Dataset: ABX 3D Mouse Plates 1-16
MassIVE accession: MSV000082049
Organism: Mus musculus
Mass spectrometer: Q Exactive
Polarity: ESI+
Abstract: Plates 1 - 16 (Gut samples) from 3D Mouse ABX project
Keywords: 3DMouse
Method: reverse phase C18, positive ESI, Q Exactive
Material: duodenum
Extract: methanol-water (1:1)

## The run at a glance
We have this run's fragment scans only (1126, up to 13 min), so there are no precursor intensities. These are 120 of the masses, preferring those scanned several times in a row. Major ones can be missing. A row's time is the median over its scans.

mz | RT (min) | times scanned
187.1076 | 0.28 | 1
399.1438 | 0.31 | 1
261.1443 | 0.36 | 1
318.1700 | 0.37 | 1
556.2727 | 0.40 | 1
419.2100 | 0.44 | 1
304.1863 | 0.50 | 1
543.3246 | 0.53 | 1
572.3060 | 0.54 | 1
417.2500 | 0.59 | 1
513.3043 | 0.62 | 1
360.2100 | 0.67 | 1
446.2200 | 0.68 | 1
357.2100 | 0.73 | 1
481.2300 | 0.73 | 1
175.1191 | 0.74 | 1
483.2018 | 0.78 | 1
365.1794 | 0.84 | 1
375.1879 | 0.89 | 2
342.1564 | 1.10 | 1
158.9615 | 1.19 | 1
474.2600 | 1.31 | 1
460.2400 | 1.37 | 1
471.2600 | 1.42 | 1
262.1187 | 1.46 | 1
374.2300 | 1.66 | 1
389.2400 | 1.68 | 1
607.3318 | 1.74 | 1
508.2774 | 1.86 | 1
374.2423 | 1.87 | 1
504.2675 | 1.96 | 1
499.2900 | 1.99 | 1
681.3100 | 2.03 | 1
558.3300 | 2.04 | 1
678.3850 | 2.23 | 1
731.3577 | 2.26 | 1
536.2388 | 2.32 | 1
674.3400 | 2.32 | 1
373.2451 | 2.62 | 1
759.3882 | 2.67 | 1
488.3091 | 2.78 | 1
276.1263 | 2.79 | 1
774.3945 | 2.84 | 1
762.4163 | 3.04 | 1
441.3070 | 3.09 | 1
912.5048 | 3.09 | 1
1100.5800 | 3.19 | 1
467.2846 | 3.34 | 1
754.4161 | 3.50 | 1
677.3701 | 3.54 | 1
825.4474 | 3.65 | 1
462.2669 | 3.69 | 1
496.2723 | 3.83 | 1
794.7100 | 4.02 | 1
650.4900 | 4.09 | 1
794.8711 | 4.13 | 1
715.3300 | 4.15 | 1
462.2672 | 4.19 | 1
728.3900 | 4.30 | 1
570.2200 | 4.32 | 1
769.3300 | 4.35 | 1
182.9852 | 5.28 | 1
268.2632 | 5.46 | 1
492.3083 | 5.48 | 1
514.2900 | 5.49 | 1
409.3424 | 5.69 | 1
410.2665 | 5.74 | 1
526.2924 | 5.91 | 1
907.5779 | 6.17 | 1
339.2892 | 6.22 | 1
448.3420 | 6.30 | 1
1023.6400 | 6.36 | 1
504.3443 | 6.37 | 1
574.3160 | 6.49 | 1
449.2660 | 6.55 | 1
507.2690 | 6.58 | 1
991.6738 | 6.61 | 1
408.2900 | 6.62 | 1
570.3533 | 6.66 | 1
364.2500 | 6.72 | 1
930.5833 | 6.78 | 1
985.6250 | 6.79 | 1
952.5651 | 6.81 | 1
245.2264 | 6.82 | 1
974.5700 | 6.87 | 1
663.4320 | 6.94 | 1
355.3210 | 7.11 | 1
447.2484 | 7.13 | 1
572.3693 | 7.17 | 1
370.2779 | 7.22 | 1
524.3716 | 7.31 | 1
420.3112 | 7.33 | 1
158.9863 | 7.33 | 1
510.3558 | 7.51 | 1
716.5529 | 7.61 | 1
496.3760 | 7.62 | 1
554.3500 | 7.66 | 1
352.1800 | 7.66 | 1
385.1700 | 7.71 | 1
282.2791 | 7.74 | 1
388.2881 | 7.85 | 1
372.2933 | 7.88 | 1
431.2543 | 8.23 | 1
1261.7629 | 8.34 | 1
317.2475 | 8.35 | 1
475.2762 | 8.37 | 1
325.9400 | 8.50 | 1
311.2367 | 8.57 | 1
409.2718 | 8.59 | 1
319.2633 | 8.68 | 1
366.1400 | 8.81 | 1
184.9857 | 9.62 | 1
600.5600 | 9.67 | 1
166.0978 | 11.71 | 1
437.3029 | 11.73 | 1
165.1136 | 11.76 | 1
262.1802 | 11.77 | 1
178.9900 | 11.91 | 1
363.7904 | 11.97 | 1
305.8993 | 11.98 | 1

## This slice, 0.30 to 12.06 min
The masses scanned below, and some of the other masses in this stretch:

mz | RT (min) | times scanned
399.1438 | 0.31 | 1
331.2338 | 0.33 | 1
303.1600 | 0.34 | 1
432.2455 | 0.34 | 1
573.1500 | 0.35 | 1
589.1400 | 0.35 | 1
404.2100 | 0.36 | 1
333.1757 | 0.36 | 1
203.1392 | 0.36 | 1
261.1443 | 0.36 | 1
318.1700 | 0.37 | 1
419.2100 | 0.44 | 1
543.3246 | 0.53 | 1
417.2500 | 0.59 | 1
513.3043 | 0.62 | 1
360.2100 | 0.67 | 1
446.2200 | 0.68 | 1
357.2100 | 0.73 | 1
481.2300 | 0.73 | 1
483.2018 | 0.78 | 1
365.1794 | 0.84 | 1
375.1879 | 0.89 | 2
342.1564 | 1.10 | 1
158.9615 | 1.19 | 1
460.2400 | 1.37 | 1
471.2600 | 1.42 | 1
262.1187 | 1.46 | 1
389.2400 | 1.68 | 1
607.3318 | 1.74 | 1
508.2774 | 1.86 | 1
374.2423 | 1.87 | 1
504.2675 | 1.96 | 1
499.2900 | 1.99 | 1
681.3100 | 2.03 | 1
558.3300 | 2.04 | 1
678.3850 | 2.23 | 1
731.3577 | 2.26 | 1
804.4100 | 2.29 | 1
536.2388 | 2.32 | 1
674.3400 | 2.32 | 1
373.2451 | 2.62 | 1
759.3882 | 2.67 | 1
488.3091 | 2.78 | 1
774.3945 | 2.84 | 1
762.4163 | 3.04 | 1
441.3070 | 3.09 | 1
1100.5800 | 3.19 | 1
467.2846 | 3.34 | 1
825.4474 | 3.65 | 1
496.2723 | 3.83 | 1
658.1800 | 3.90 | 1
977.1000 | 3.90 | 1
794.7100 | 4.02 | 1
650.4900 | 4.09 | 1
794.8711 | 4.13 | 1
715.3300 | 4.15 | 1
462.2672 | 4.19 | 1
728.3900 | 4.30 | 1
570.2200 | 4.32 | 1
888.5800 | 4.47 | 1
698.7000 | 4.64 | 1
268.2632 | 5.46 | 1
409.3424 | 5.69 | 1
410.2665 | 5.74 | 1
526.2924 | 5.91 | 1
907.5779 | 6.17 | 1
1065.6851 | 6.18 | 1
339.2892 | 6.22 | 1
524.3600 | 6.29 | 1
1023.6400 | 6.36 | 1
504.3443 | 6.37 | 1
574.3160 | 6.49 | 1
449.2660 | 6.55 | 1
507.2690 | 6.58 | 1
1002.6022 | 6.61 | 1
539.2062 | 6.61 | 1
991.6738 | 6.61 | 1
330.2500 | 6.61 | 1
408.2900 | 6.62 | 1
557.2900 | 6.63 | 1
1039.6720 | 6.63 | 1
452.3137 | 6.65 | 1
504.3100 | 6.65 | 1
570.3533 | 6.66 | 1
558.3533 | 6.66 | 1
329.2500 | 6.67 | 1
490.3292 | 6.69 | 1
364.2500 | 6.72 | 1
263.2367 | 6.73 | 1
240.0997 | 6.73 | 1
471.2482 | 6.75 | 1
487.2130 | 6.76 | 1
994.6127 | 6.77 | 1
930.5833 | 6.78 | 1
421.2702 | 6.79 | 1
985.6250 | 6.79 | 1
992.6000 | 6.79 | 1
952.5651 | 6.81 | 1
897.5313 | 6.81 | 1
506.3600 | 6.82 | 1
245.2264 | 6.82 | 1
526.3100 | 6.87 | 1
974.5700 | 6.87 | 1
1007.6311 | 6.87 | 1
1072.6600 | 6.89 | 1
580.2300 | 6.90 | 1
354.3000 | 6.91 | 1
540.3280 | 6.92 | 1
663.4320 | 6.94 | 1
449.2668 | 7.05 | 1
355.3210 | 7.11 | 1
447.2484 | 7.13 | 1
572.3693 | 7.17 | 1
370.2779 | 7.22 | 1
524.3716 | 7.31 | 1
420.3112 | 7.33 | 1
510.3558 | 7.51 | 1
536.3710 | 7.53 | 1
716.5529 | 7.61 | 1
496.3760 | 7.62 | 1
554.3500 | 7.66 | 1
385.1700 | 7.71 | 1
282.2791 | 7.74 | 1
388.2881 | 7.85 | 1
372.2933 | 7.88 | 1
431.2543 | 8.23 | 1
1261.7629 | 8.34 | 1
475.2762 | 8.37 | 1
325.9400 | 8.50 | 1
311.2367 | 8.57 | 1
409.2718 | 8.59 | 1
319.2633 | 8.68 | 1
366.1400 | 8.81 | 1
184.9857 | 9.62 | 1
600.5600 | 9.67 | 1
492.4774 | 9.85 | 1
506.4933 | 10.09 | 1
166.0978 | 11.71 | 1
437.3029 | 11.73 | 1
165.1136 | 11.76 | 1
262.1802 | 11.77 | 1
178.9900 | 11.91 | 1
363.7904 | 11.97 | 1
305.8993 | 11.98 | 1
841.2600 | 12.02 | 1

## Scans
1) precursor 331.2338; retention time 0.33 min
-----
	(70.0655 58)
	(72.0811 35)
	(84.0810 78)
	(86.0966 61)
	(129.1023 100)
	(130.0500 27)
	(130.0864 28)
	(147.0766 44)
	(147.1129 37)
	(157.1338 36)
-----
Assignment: Tentatively alanylisoleucyllysine, CCC(C)C(NC(=O)C(C)N)C(=O)NC(CCCCN)C(=O)O or a related isomer (C15H30N4O4, [M+H]+).
Chance of each structure for C15H30N4O4 [M+H]+: 8% alanylisoleucyllysine, CCC(C)C(NC(=O)C(C)N)C(=O)NC(CCCCN)C(=O)O | 6% alanylleucyllysine, CC(C)CC(NC(=O)C(C)N)C(=O)NC(CCCCN)C(=O)O | 86% none of these
Peak formulas, by exact mass: 70.0655: C4H8N+ | 72.0811: C4H10N+ | 84.0810: C5H10N+ | 86.0966: C5H12N+ | 130.0500: C5H8NO3+ | 130.0864: C6H12NO2+ | 147.0766: C5H11N2O3+ | 147.1129: C6H15N2O2+ | 157.1338: C8H17N2O+

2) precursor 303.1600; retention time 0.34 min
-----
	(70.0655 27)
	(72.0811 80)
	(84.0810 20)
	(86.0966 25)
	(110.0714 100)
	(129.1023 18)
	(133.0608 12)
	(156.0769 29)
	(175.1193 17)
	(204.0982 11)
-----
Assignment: Small ions: 156.0769 C6H10N3O2+, 110.0714 C5H8N3+, 86.0966 C5H12N+, 84.0810 C5H10N+, 72.0811 C4H10N+, 70.0655 C4H8N+. Possible markers: 110.0714 (histidine immonium), 86.0966 (leucine or isoleucine immonium), 84.0810 (lysine or pipecolate immonium).

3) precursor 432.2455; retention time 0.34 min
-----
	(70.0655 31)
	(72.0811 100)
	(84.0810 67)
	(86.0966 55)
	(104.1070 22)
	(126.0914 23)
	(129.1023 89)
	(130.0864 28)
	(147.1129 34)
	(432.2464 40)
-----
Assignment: Best ion formula, uncertain: C18H34N5O7+.
Peak formulas, by exact mass: 70.0655: C4H8N+ | 72.0811: C4H10N+ | 84.0810: C5H10N+ | 86.0966: C5H12N+ | 104.1070: C5H14NO+ | 126.0914: C7H12NO+ | 130.0864: C6H12NO2+ | 147.1129: C6H15N2O2+ | 432.2464: C18H34N5O7+ precursor

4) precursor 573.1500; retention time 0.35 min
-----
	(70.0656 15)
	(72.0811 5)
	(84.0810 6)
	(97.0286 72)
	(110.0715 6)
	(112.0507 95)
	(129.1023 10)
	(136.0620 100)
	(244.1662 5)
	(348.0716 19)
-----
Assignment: Small ions: 136.0620 C5H6N5+, 112.0507 C4H6N3O+, 110.0715 C5H8N3+, 97.0286 C5H5O2+, 84.0810 C5H10N+, 72.0811 C4H10N+, 70.0656 C4H8N+. Possible markers: 136.0620 (protonated adenine), 70.0656 (proline immonium).

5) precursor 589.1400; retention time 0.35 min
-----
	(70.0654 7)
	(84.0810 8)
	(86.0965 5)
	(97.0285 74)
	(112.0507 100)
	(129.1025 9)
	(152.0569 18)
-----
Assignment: Tentatively Nc1ccn(C2OC(COP(=O)(O)OC3C(CO)OC(n4cnc5c(=O)[nH]c(N)nc54)C3O)C(O)C2O)c(=O)n1 or a related isomer (C19H25N8O12P, [M+H]+). Class: Pyrimidine nucleotides.
Chance of each structure for C19H25N8O12P [M+H]+: 16% Nc1ccn(C2OC(COP(=O)(O)OC3C(CO)OC(n4cnc5c(=O)[nH]c(N)nc54)C3O)C(O)C2O)c(=O)n1 | 6% Nc1ccn(C2OC(CO)C(OP(=O)(O)OCC3OC(n4cnc5c(=O)[nH]c(N)nc54)C(O)C3O)C2O)c(=O)n1 | 3% N=c1ccn(C2OC(CO)C(O)C2OP(=O)(O)OCC2OC(n3cnc4c(O)nc(=N)[nH]c43)C(O)C2O)c(O)n1 | 75% none of these
Peak formulas, by exact mass: 70.0654: C4H8N+ | 84.0810: C5H10N+ | 86.0965: C5H12N+ | 97.0285: C5H5O2+ | 112.0507: C4H6N3O+ | 152.0569: C5H6N5O+

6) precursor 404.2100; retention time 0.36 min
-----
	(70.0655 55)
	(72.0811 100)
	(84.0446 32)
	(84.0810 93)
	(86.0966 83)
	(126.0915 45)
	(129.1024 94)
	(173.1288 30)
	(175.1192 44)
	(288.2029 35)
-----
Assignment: Small ions: 173.1288 C8H17N2O2+, 126.0915 C7H12NO+, 86.0966 C5H12N+, 84.0810 C5H10N+, 84.0446 C4H6NO+, 72.0811 C4H10N+, 70.0655 C4H8N+. Possible markers: 86.0966 (leucine or isoleucine immonium), 84.0810 (lysine or pipecolate immonium), 84.0446 (glutamate or glutamine fragment).

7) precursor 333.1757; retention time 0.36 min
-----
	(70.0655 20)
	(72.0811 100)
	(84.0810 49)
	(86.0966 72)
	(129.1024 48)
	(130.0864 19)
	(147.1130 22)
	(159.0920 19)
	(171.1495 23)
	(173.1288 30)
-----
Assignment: Best ion formula, uncertain: C13H25N4O6+.
Peak formulas, by exact mass: 70.0655: C4H8N+ | 72.0811: C4H10N+ | 84.0810: C5H10N+ | 86.0966: C5H12N+ | 130.0864: C6H12NO2+ | 147.1130: C6H15N2O2+ | 159.0920: C10H11N2+ | 171.1495: C9H19N2O+ | 173.1288: C8H17N2O2+

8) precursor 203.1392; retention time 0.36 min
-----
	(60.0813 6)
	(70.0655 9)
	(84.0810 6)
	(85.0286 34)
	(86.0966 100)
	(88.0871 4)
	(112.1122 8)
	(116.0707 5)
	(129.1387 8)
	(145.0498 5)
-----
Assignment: C9H19N2O3+; most likely C9H18N2O3 as [M+H]+. No structure assigned. Class: Carboxylic acids and derivatives.
Peak formulas, by exact mass: 60.0813: C3H10N+ | 70.0655: C4H8N+ | 84.0810: C5H10N+ | 85.0286: C4H5O2+ | 86.0966: C5H12N+ | 112.1122: C7H14N+ (loss of C2H5NO3) | 116.0707: C5H10NO2+ (loss of C4H9NO) | 129.1387: C7H17N2+ (loss of C2H2O3)

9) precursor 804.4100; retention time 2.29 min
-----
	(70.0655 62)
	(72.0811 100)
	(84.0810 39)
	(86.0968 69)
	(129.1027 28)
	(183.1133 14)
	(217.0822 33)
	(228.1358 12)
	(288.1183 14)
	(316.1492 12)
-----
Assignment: Small ions: 86.0968 C5H12N+, 84.0810 C5H10N+, 72.0811 C4H10N+, 70.0655 C4H8N+. Possible markers: 86.0968 (leucine or isoleucine immonium), 84.0810 (lysine or pipecolate immonium), 70.0655 (proline immonium).

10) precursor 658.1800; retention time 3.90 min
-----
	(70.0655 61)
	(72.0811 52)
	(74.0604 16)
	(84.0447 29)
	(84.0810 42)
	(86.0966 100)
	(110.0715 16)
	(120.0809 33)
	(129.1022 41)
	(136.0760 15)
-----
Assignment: Best ion formula, uncertain: C29H37BrN7O4S+.
Chance of each structure for C29H36BrN7O4S [M+H]+: 10% C=CC(=O)Nc1cc(Nc2ncc(Br)c(Nc3ccccc3S(=O)(=O)C(C)C)n2)c(OC)cc1N1CCN(CC)CC1 | 90% none of these
Peak formulas, by exact mass: 70.0655: C4H8N+ | 72.0811: C4H10N+ | 74.0604: C3H8NO+ | 84.0447: C4H6NO+ | 84.0810: C5H10N+ | 86.0966: C5H12N+ | 110.0715: C5H8N3+ | 120.0809: C8H10N+ | 136.0760: C8H10NO+

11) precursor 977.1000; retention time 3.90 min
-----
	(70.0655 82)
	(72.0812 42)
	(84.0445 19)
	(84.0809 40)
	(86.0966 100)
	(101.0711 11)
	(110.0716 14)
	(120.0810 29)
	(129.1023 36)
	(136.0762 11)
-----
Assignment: Small ions: 136.0762 C8H10NO+, 120.0810 C8H10N+, 101.0711 C4H9N2O+, 86.0966 C5H12N+, 84.0809 C5H10N+, 84.0445 C4H6NO+, 72.0812 C4H10N+, 70.0655 C4H8N+. Possible markers: 120.0810 (phenylalanine immonium), 86.0966 (leucine or isoleucine immonium), 84.0809 (lysine or pipecolate immonium).

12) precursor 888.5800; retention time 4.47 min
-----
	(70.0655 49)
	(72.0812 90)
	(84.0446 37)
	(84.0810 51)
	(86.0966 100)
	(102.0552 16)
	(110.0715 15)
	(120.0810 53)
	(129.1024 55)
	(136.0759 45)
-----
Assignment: Small ions: 136.0759 C8H10NO+, 120.0810 C8H10N+, 110.0715 C5H8N3+, 102.0552 C4H8NO2+, 86.0966 C5H12N+, 84.0810 C5H10N+, 84.0446 C4H6NO+, 72.0812 C4H10N+, 70.0655 C4H8N+. Possible markers: 136.0759 (tyrosine immonium), 120.0810 (phenylalanine immonium), 110.0715 (histidine immonium).

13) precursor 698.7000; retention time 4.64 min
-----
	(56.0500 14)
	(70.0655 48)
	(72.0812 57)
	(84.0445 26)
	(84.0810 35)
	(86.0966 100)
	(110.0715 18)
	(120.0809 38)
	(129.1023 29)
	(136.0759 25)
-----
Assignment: Small ions: 136.0759 C8H10NO+, 120.0809 C8H10N+, 110.0715 C5H8N3+, 86.0966 C5H12N+, 84.0810 C5H10N+, 84.0445 C4H6NO+, 72.0812 C4H10N+, 70.0655 C4H8N+, 56.0500 C3H6N+. Possible markers: 136.0759 (tyrosine immonium), 120.0809 (phenylalanine immonium), 110.0715 (histidine immonium). Formula candidates: C44H92NO4+, score 0.15.

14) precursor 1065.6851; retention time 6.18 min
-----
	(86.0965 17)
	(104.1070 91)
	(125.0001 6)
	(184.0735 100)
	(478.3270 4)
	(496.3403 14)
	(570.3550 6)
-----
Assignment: Lipid LPC 18:1 (C26H52NO7P, [2M+Na]+); chains and positions are not fixed. This ion alone may not settle the call.
Peak formulas, by exact mass: 86.0965: C5H12N+ | 104.1070: C5H14NO+ | 478.3270: C22H50NNaO6P+

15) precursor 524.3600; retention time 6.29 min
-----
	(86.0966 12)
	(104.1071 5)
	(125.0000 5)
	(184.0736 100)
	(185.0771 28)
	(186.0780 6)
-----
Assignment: Best ion formula, uncertain: C26H53NO7P+. The selected precursor is its M+2 isotope peak.

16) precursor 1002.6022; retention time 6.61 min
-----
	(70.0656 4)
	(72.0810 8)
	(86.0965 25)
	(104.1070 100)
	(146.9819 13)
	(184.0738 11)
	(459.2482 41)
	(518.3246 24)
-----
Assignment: Best ion formula, uncertain: C48H94NO16P2+. This ion alone may not settle the call.
Peak formulas, by exact mass: 70.0656: C4H8N+ | 72.0810: C4H10N+ | 86.0965: C5H12N+ | 104.1070: C5H14NO+ | 184.0738: C5H15NO4P+ | 459.2482: C22H37NO9+•

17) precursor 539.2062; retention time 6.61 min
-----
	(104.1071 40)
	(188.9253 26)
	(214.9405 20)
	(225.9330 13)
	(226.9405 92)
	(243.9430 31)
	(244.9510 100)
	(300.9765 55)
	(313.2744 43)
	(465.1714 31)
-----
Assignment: Small ions: 104.1071 C5H14NO+. Possible markers: 104.1071 (choline).

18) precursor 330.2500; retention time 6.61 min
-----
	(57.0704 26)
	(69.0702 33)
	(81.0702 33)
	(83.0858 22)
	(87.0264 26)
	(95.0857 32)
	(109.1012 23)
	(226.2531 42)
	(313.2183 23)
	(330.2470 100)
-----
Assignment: Small ions: 109.1012 C8H13+, 95.0857 C7H11+, 83.0858 C6H11+, 81.0702 C6H9+, 69.0702 C5H9+, 57.0704 C4H9+.

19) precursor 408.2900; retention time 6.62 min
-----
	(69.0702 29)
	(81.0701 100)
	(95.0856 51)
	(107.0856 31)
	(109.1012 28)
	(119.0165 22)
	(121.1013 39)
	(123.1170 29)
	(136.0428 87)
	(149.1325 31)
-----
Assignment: Small ions: 149.1325 C11H17+, 123.1170 C9H15+, 121.1013 C9H13+, 109.1012 C8H13+, 107.0856 C8H11+, 95.0856 C7H11+, 81.0701 C6H9+, 69.0702 C5H9+.

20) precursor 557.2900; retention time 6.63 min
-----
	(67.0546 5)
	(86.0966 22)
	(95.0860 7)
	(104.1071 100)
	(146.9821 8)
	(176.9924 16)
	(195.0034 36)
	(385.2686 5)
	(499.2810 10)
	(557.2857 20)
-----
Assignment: Small ions: 104.1071 C5H14NO+, 95.0860 C7H11+, 86.0966 C5H12N+, 67.0546 C5H7+. Possible markers: 104.1071 (choline).

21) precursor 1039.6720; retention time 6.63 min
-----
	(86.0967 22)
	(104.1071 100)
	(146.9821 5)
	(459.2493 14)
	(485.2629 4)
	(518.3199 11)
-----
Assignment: Probably LPC 18:2, C26H50NO7P, as [2M+H]+. This ion alone may not settle the call.
Peak formulas, by exact mass: 86.0967: C5H12N+ | 104.1071: C5H14NO+

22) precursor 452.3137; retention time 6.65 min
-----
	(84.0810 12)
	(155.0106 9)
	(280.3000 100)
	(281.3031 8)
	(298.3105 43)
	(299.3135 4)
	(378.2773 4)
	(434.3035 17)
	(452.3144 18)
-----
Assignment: Tentatively the lipid LPE O-17:1 (C22H46NO6P, [M+H]+).
Peak formulas, by exact mass: 84.0810: C5H10N+ | 155.0106: C3H8O5P+ | 280.3000: C19H38N+ | 298.3105: C19H40NO+ | 378.2773: C19H41NO4P+ (loss of C3H6O2) | 434.3035: C22H45NO5P+ (loss of H2O) | 452.3144: C22H47NO6P+ precursor

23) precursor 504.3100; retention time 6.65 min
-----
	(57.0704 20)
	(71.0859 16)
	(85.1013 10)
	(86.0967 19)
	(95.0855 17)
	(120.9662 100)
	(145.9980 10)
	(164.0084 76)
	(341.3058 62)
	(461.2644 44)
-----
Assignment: Small ions: 95.0855 C7H11+, 86.0967 C5H12N+, 85.1013 C6H13+, 71.0859 C5H11+, 57.0704 C4H9+.

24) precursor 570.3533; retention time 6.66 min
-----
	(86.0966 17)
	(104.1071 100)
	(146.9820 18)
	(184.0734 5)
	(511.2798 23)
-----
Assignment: Tentatively the lipid LPC 20:2 (C28H54NO7P, [M+Na]+).
Peak formulas, by exact mass: 86.0966: C5H12N+ | 104.1071: C5H14NO+ | 146.9820: C2H5NaO4P+ | 511.2798: C25H45NaO7P+ (loss of C3H9N)

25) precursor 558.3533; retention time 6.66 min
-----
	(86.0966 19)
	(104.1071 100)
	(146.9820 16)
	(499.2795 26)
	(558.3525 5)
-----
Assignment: Tentatively the lipid LPC 19:1 (C27H54NO7P, [M+Na]+).
Peak formulas, by exact mass: 86.0966: C5H12N+ | 104.1071: C5H14NO+ | 146.9820: C2H5NaO4P+ | 499.2795: C24H45NaO7P+ (loss of C3H9N) | 558.3525: C27H54NNaO7P+ precursor

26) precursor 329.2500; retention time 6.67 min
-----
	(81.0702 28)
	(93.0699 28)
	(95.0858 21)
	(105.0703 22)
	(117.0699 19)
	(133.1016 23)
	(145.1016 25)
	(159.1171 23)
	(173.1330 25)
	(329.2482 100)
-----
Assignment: Small ions: 173.1330 C13H17+, 117.0699 C9H9+, 105.0703 C8H9+, 95.0858 C7H11+, 93.0699 C7H9+, 81.0702 C6H9+. Formula candidates: C19H37O2S+, score 0.16.

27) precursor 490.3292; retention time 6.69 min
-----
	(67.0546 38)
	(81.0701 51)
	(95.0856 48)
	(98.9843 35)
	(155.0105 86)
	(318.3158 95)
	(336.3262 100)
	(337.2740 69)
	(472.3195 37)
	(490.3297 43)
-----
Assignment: Probably LPE O-20:3, C25H48NO6P, as [M+H]+.
Peak formulas, by exact mass: 67.0546: C5H7+ | 81.0701: C6H9+ | 95.0856: C7H11+ | 98.9843: H4O4P+ | 155.0105: C3H8O5P+ | 318.3158: C22H40N+ | 336.3262: C22H42NO+ | 337.2740: C21H37O3+ | 472.3195: C25H47NO5P+ (loss of H2O) | 490.3297: C25H49NO6P+ precursor

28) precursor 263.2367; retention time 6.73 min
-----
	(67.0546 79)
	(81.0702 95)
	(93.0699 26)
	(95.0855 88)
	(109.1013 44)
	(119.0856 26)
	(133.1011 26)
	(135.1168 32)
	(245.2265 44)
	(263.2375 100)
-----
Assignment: Ion formula C18H31O+; adduct and structure open. Class: Fatty Acyls.
Peak formulas, by exact mass: 67.0546: C5H7+ | 81.0702: C6H9+ | 93.0699: C7H9+ | 95.0855: C7H11+ | 109.1013: C8H13+ | 119.0856: C9H11+ | 133.1011: C10H13+ | 135.1168: C10H15+ | 245.2265: C18H29+ (loss of H2O) | 263.2375: C18H31O+ precursor

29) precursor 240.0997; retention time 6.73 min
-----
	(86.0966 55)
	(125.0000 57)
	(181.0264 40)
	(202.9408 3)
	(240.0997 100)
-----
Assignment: Tentatively C[N+](C)(C)CCOP(=O)(O)OCCC=O or a related isomer (C8H19NO5P, [M]+). Class: Organic phosphoric acids and derivatives.
Peak formulas, by exact mass: 86.0966: C5H12N+ | 125.0000: C2H6O4P+ | 181.0264: C5H10O5P+ (loss of C3H9N) | 240.0997: C8H19NO5P+ precursor

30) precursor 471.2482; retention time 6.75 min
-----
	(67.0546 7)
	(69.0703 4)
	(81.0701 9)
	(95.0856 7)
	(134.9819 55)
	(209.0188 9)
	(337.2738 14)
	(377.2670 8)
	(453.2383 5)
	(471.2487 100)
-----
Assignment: Tentatively CCCCCC=CCC=CCCCCCCCC(=O)OCC(O)COP(=O)(O)OC or a related isomer (C22H41O7P, [M+Na]+). Class: Glycerophospholipids.
Peak formulas, by exact mass: 67.0546: C5H7+ | 69.0703: C5H9+ | 81.0701: C6H9+ | 95.0856: C7H11+ | 134.9819: CH5NaO4P+ | 209.0188: C4H11NaO6P+ | 337.2738: C21H37O3+ | 377.2670: C21H38NaO4+ (loss of CH3O3P) | 453.2383: C22H39NaO6P+ (loss of H2O) | 471.2487: C22H41NaO7P+ precursor

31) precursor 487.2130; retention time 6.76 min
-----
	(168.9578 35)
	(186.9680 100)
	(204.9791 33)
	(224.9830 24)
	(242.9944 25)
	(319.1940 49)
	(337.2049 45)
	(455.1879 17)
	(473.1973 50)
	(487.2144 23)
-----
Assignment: Precursor loses CH4O to 455.1879.

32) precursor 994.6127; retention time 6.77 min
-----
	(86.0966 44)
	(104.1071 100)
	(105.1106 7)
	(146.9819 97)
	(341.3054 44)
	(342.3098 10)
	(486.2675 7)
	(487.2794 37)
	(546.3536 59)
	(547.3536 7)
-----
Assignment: Small ions: 104.1071 C5H14NO+, 86.0966 C5H12N+. Possible markers: 104.1071 (choline), 86.0966 (leucine or isoleucine immonium).

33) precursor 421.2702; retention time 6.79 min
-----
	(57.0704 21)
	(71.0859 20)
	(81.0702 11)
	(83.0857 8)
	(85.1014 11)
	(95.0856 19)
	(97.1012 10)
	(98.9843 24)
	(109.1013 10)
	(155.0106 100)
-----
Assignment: Best ion formula, uncertain: C21H42O6P+. Class: Glycerophospholipids.
Chance of each structure for C21H41O6P [M+H]+: 41% CPA(18:0/0:0), CCCCCCCCCCCCCCCCCC(=O)OCC1COP(=O)(O)O1 | 59% none of these
Peak formulas, by exact mass: 57.0704: C4H9+ | 71.0859: C5H11+ | 81.0702: C6H9+ | 83.0857: C6H11+ | 85.1014: C6H13+ | 95.0856: C7H11+ | 97.1012: C7H13+ | 98.9843: H4O4P+ | 109.1013: C8H13+ | 155.0106: C3H8O5P+

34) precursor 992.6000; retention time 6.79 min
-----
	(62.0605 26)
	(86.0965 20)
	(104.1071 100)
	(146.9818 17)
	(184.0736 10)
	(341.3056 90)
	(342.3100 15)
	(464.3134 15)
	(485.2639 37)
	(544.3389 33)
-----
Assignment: Small ions: 104.1071 C5H14NO+, 86.0965 C5H12N+, 62.0605 C2H8NO+. Possible markers: 104.1071 (choline).

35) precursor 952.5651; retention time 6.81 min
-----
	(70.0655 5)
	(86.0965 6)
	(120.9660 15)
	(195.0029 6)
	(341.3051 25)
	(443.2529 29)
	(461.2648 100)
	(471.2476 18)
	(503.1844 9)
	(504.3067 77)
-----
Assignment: Small ions: 86.0965 C5H12N+, 70.0655 C4H8N+.

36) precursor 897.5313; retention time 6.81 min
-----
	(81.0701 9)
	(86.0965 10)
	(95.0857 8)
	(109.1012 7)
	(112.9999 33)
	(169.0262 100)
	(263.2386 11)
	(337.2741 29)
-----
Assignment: Small ions: 109.1012 C8H13+, 95.0857 C7H11+, 86.0965 C5H12N+, 81.0701 C6H9+.

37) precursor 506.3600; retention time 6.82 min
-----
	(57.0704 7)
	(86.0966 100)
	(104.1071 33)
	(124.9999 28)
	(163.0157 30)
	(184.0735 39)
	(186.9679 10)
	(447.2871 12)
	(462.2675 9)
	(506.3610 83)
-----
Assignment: Probably LPC 18:0, C26H54NO7P, as [M+H-H2O]+.
Peak formulas, by exact mass: 57.0704: C4H9+ | 86.0966: C5H12N+ | 104.1071: C5H14NO+ | 124.9999: C2H6O4P+ | 163.0157: C5H8O4P+ | 184.0735: C5H15NO4P+ | 447.2871: C23H44O6P+ (loss of C3H9N) | 506.3610: C26H53NO6P+ precursor

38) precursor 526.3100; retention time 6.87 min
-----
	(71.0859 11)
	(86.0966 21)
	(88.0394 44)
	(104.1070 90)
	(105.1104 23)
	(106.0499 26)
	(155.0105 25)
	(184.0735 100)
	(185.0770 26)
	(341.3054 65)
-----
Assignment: Small ions: 106.0499 C3H8NO3+, 104.1070 C5H14NO+, 88.0394 C3H6NO2+, 86.0966 C5H12N+, 71.0859 C5H11+. Possible markers: 104.1070 (choline).

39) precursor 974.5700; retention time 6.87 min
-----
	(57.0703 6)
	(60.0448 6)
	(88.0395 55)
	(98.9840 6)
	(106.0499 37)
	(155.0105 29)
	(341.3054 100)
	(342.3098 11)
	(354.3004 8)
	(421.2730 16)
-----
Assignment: Small ions: 106.0499 C3H8NO3+, 88.0395 C3H6NO2+, 60.0448 C2H6NO+, 57.0703 C4H9+.

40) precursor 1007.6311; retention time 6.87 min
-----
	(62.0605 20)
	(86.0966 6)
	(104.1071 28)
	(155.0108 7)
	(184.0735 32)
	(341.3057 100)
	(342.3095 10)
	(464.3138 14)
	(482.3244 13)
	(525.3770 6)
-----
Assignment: Small ions: 104.1071 C5H14NO+, 86.0966 C5H12N+, 62.0605 C2H8NO+. Possible markers: 104.1071 (choline).

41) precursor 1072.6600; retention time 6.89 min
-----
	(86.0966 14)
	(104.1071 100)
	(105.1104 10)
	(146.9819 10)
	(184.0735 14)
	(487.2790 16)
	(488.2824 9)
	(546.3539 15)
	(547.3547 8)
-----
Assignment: Small ions: 104.1071 C5H14NO+, 86.0966 C5H12N+. Possible markers: 104.1071 (choline).

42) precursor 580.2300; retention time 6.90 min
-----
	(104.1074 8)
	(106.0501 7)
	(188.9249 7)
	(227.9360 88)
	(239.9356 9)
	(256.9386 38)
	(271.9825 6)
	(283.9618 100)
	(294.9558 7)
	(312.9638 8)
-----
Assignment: Small ions: 106.0501 C3H8NO3+, 104.1074 C5H14NO+.

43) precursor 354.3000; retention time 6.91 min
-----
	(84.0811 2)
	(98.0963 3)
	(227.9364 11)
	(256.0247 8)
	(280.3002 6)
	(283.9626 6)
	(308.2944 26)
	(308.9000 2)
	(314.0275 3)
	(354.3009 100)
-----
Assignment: Ion formula C21H40NO3+; adduct and structure open. This scan alone may not settle the call.
Peak formulas, by exact mass: 84.0811: C5H10N+ | 98.0963: C6H12N+ | 280.3002: C19H38N+ (loss of C2H2O3) | 308.2944: C20H38NO+ (loss of CH2O2) | 354.3009: C21H40NO3+ precursor

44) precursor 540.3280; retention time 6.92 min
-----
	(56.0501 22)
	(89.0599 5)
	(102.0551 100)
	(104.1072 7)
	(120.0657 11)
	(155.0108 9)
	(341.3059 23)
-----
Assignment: C25H51NO9P+; most likely C25H50NO9P as [M+H]+. No structure assigned. Class: Glycerophospholipids.
Chance of each structure for C25H50NO9P [M+H]+: 28% CCCCCCCCCCCCCCCCCC(=O)OCC(O)COP(=O)(O)OC(C)C(N)C(=O)O | 9% CCCCCCCCCCCCCCCCCC(=O)OCC(O)COP(=O)(O)OCC(NC)C(=O)O | 3% CCCCCCCCCCCCCCCCCC(=O)OCC(O)COP(=O)(O)OCC(N)C(=O)OC | 60% none of these
Peak formulas, by exact mass: 56.0501: C3H6N+ | 89.0599: C4H9O2+ | 102.0551: C4H8NO2+ | 104.1072: C5H14NO+ | 120.0657: C4H10NO3+ | 155.0108: C3H8O5P+ | 341.3059: C21H41O3+

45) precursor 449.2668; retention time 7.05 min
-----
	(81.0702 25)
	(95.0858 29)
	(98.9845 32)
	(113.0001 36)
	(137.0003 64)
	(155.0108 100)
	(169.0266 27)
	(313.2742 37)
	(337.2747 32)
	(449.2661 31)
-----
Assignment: Ion formula C27H38NaO4+; adduct and structure open. This ion alone may not settle the call.
Peak formulas, by exact mass: 81.0702: C6H9+ | 95.0858: C7H11+ | 169.0266: C9H6NaO2+ | 449.2661: C27H38NaO4+ precursor

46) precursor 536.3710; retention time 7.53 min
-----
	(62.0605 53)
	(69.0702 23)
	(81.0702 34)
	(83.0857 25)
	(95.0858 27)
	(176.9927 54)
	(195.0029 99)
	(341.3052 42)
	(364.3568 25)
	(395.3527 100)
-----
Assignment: Ion formula C27H55NO7P+; adduct and structure open. Class: Glycerophospholipids.
Peak formulas, by exact mass: 62.0605: C2H8NO+ | 69.0702: C5H9+ | 81.0702: C6H9+ | 83.0857: C6H11+ | 95.0858: C7H11+ | 341.3052: C21H41O3+ | 364.3568: C24H46NO+ | 395.3527: C25H47O3+

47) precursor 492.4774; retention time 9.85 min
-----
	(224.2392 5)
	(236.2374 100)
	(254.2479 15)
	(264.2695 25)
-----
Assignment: Tentatively the lipid Cer 32:1;O2 (C32H63NO3, [M+H-H2O]+).
Peak formulas, by exact mass: 236.2374: C16H30N+ | 254.2479: C16H32NO+ | 264.2695: C18H34N+

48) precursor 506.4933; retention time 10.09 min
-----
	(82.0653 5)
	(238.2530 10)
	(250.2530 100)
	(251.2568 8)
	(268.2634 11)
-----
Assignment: C33H64NO2+; most likely C33H65NO3 as [M+H-H2O]+. No structure assigned. Class: Sphingolipids.
Peak formulas, by exact mass: 82.0653: C5H8N+ | 238.2530: C16H32N+ | 250.2530: C17H32N+ | 268.2634: C17H34NO+

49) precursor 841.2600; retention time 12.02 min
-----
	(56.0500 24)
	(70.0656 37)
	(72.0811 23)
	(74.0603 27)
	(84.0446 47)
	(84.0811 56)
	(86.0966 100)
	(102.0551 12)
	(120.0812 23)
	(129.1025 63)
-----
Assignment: Small ions: 120.0812 C8H10N+, 102.0551 C4H8NO2+, 86.0966 C5H12N+, 84.0811 C5H10N+, 84.0446 C4H6NO+, 74.0603 C3H8NO+, 72.0811 C4H10N+, 70.0656 C4H8N+, 56.0500 C3H6N+. Possible markers: 120.0812 (phenylalanine immonium), 86.0966 (leucine or isoleucine immonium), 84.0811 (lysine or pipecolate immonium).

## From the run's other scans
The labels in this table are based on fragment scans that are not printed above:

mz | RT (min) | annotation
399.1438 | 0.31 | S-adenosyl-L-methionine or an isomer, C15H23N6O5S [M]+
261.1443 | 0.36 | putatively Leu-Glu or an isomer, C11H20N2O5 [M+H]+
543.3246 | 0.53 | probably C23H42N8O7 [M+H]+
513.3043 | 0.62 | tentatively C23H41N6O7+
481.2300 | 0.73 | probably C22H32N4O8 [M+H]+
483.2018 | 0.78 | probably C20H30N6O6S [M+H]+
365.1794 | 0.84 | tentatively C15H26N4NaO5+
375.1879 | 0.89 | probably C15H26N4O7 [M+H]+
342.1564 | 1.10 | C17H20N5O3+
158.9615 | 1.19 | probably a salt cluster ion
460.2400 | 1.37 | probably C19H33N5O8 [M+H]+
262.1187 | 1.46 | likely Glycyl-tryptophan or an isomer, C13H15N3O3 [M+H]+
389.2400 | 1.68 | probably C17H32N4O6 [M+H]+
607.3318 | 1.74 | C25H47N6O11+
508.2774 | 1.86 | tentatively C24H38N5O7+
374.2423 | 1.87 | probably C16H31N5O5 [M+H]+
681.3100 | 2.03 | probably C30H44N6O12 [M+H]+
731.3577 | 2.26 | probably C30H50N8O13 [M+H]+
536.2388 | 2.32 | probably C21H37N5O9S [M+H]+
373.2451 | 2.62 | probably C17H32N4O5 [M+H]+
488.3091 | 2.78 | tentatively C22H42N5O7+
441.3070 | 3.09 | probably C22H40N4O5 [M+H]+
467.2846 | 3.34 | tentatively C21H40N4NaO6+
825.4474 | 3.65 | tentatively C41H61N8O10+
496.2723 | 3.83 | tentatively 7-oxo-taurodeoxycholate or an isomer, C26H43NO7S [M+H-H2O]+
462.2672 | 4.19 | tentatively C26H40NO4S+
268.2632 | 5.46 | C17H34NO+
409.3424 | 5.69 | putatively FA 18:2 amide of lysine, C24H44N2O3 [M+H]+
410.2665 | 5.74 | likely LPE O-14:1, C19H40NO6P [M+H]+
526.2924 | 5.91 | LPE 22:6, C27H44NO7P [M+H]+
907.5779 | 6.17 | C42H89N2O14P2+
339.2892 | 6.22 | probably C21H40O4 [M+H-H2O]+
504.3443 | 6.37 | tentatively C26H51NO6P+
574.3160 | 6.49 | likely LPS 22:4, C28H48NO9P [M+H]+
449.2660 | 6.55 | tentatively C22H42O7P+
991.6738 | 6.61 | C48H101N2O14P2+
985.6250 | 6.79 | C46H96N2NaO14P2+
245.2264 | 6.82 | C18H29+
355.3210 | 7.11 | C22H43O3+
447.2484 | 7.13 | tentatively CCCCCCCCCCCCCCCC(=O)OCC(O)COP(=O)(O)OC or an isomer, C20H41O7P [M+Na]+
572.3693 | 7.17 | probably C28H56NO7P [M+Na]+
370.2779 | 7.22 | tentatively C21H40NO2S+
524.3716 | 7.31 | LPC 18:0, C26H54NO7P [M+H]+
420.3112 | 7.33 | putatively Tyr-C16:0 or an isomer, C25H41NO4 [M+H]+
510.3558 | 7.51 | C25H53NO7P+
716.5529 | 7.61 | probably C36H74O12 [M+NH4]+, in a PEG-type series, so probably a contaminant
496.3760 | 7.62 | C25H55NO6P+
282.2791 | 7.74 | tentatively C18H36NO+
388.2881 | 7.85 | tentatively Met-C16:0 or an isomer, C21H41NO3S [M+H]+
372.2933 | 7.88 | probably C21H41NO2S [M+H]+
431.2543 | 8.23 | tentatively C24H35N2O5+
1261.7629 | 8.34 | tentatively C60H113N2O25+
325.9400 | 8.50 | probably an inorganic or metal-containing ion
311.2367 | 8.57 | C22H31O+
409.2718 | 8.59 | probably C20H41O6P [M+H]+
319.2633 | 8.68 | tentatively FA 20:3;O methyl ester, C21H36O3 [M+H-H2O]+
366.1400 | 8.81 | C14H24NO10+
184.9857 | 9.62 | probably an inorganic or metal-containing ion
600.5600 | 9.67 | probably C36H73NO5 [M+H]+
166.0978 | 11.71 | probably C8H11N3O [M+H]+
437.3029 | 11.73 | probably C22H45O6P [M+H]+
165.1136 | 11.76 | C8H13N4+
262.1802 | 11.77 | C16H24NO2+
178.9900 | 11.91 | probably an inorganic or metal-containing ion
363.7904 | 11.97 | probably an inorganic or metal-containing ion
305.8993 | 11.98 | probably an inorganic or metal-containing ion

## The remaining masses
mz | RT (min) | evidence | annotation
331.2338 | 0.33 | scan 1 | tentatively alanylisoleucyllysine or an isomer, C15H30N4O4 [M+H]+
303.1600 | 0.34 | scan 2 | no label
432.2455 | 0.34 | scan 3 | tentatively C18H34N5O7+
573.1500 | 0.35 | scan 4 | no label
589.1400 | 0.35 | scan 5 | tentatively Nc1ccn(C2OC(COP(=O)(O)OC3C(CO)OC(n4cnc5c(=O)[nH]c(N)nc54)C3O)C(O)C2O)c(=O)n1 or an isomer, C19H25N8O12P [M+H]+
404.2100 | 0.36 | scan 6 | no label
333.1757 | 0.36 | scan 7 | tentatively C13H25N4O6+
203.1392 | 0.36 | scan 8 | probably C9H18N2O3 [M+H]+
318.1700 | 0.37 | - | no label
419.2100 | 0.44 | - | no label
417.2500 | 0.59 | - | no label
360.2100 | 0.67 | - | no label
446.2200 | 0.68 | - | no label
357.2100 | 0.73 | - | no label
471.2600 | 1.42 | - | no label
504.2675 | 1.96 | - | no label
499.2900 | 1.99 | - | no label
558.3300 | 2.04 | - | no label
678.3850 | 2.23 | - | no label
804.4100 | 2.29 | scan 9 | no label
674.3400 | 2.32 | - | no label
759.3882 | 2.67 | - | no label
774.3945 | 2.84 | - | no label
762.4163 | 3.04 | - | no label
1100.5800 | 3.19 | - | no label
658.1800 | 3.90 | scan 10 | tentatively C29H37BrN7O4S+
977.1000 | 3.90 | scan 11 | no label
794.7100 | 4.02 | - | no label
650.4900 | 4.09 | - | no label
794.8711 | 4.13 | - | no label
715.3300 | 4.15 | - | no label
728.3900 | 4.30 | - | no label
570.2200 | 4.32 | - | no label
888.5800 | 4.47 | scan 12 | no label
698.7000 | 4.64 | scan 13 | no label
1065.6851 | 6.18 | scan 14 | likely LPC 18:1, C26H52NO7P [2M+Na]+
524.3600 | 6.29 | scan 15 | perhaps an isotope peak of C26H53NO7P+
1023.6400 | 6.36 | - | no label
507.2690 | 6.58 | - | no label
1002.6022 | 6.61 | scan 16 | tentatively C48H94NO16P2+
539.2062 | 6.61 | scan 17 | no label
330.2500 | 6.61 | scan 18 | no label
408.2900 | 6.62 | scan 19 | no label
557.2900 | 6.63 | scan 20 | no label
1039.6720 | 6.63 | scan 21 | likely LPC 18:2, C26H50NO7P [2M+H]+
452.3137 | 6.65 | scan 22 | tentatively LPE O-17:1, C22H46NO6P [M+H]+
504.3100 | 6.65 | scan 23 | no label
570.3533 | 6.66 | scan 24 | tentatively LPC 20:2, C28H54NO7P [M+Na]+
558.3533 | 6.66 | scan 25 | tentatively LPC 19:1, C27H54NO7P [M+Na]+
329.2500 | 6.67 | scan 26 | no label
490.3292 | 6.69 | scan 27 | likely LPE O-20:3, C25H48NO6P [M+H]+
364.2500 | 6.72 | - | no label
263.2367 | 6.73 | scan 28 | C18H31O+
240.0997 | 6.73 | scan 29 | tentatively C[N+](C)(C)CCOP(=O)(O)OCCC=O or an isomer, C8H19NO5P [M]+
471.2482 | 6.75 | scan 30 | tentatively CCCCCC=CCC=CCCCCCCCC(=O)OCC(O)COP(=O)(O)OC or an isomer, C22H41O7P [M+Na]+
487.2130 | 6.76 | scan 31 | no label
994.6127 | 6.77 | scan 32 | no label
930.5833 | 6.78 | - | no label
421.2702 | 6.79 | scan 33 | tentatively C21H42O6P+
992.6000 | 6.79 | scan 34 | no label
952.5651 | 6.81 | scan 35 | no label
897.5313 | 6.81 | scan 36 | no label
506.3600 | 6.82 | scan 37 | likely LPC 18:0, C26H54NO7P [M+H-H2O]+
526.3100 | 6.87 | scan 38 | no label
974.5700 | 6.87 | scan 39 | no label
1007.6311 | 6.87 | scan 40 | no label
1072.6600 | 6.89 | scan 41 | no label
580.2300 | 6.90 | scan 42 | no label
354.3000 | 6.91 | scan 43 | probably C21H40NO3+
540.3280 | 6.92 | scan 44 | probably C25H50NO9P [M+H]+
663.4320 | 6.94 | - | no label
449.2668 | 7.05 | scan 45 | probably C27H38NaO4+
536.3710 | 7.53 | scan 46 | C27H55NO7P+
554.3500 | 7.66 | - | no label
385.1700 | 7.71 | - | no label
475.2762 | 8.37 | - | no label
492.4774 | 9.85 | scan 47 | tentatively Cer 32:1;O2, C32H63NO3 [M+H-H2O]+
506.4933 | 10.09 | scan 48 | probably C33H65NO3 [M+H-H2O]+
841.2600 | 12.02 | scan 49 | no label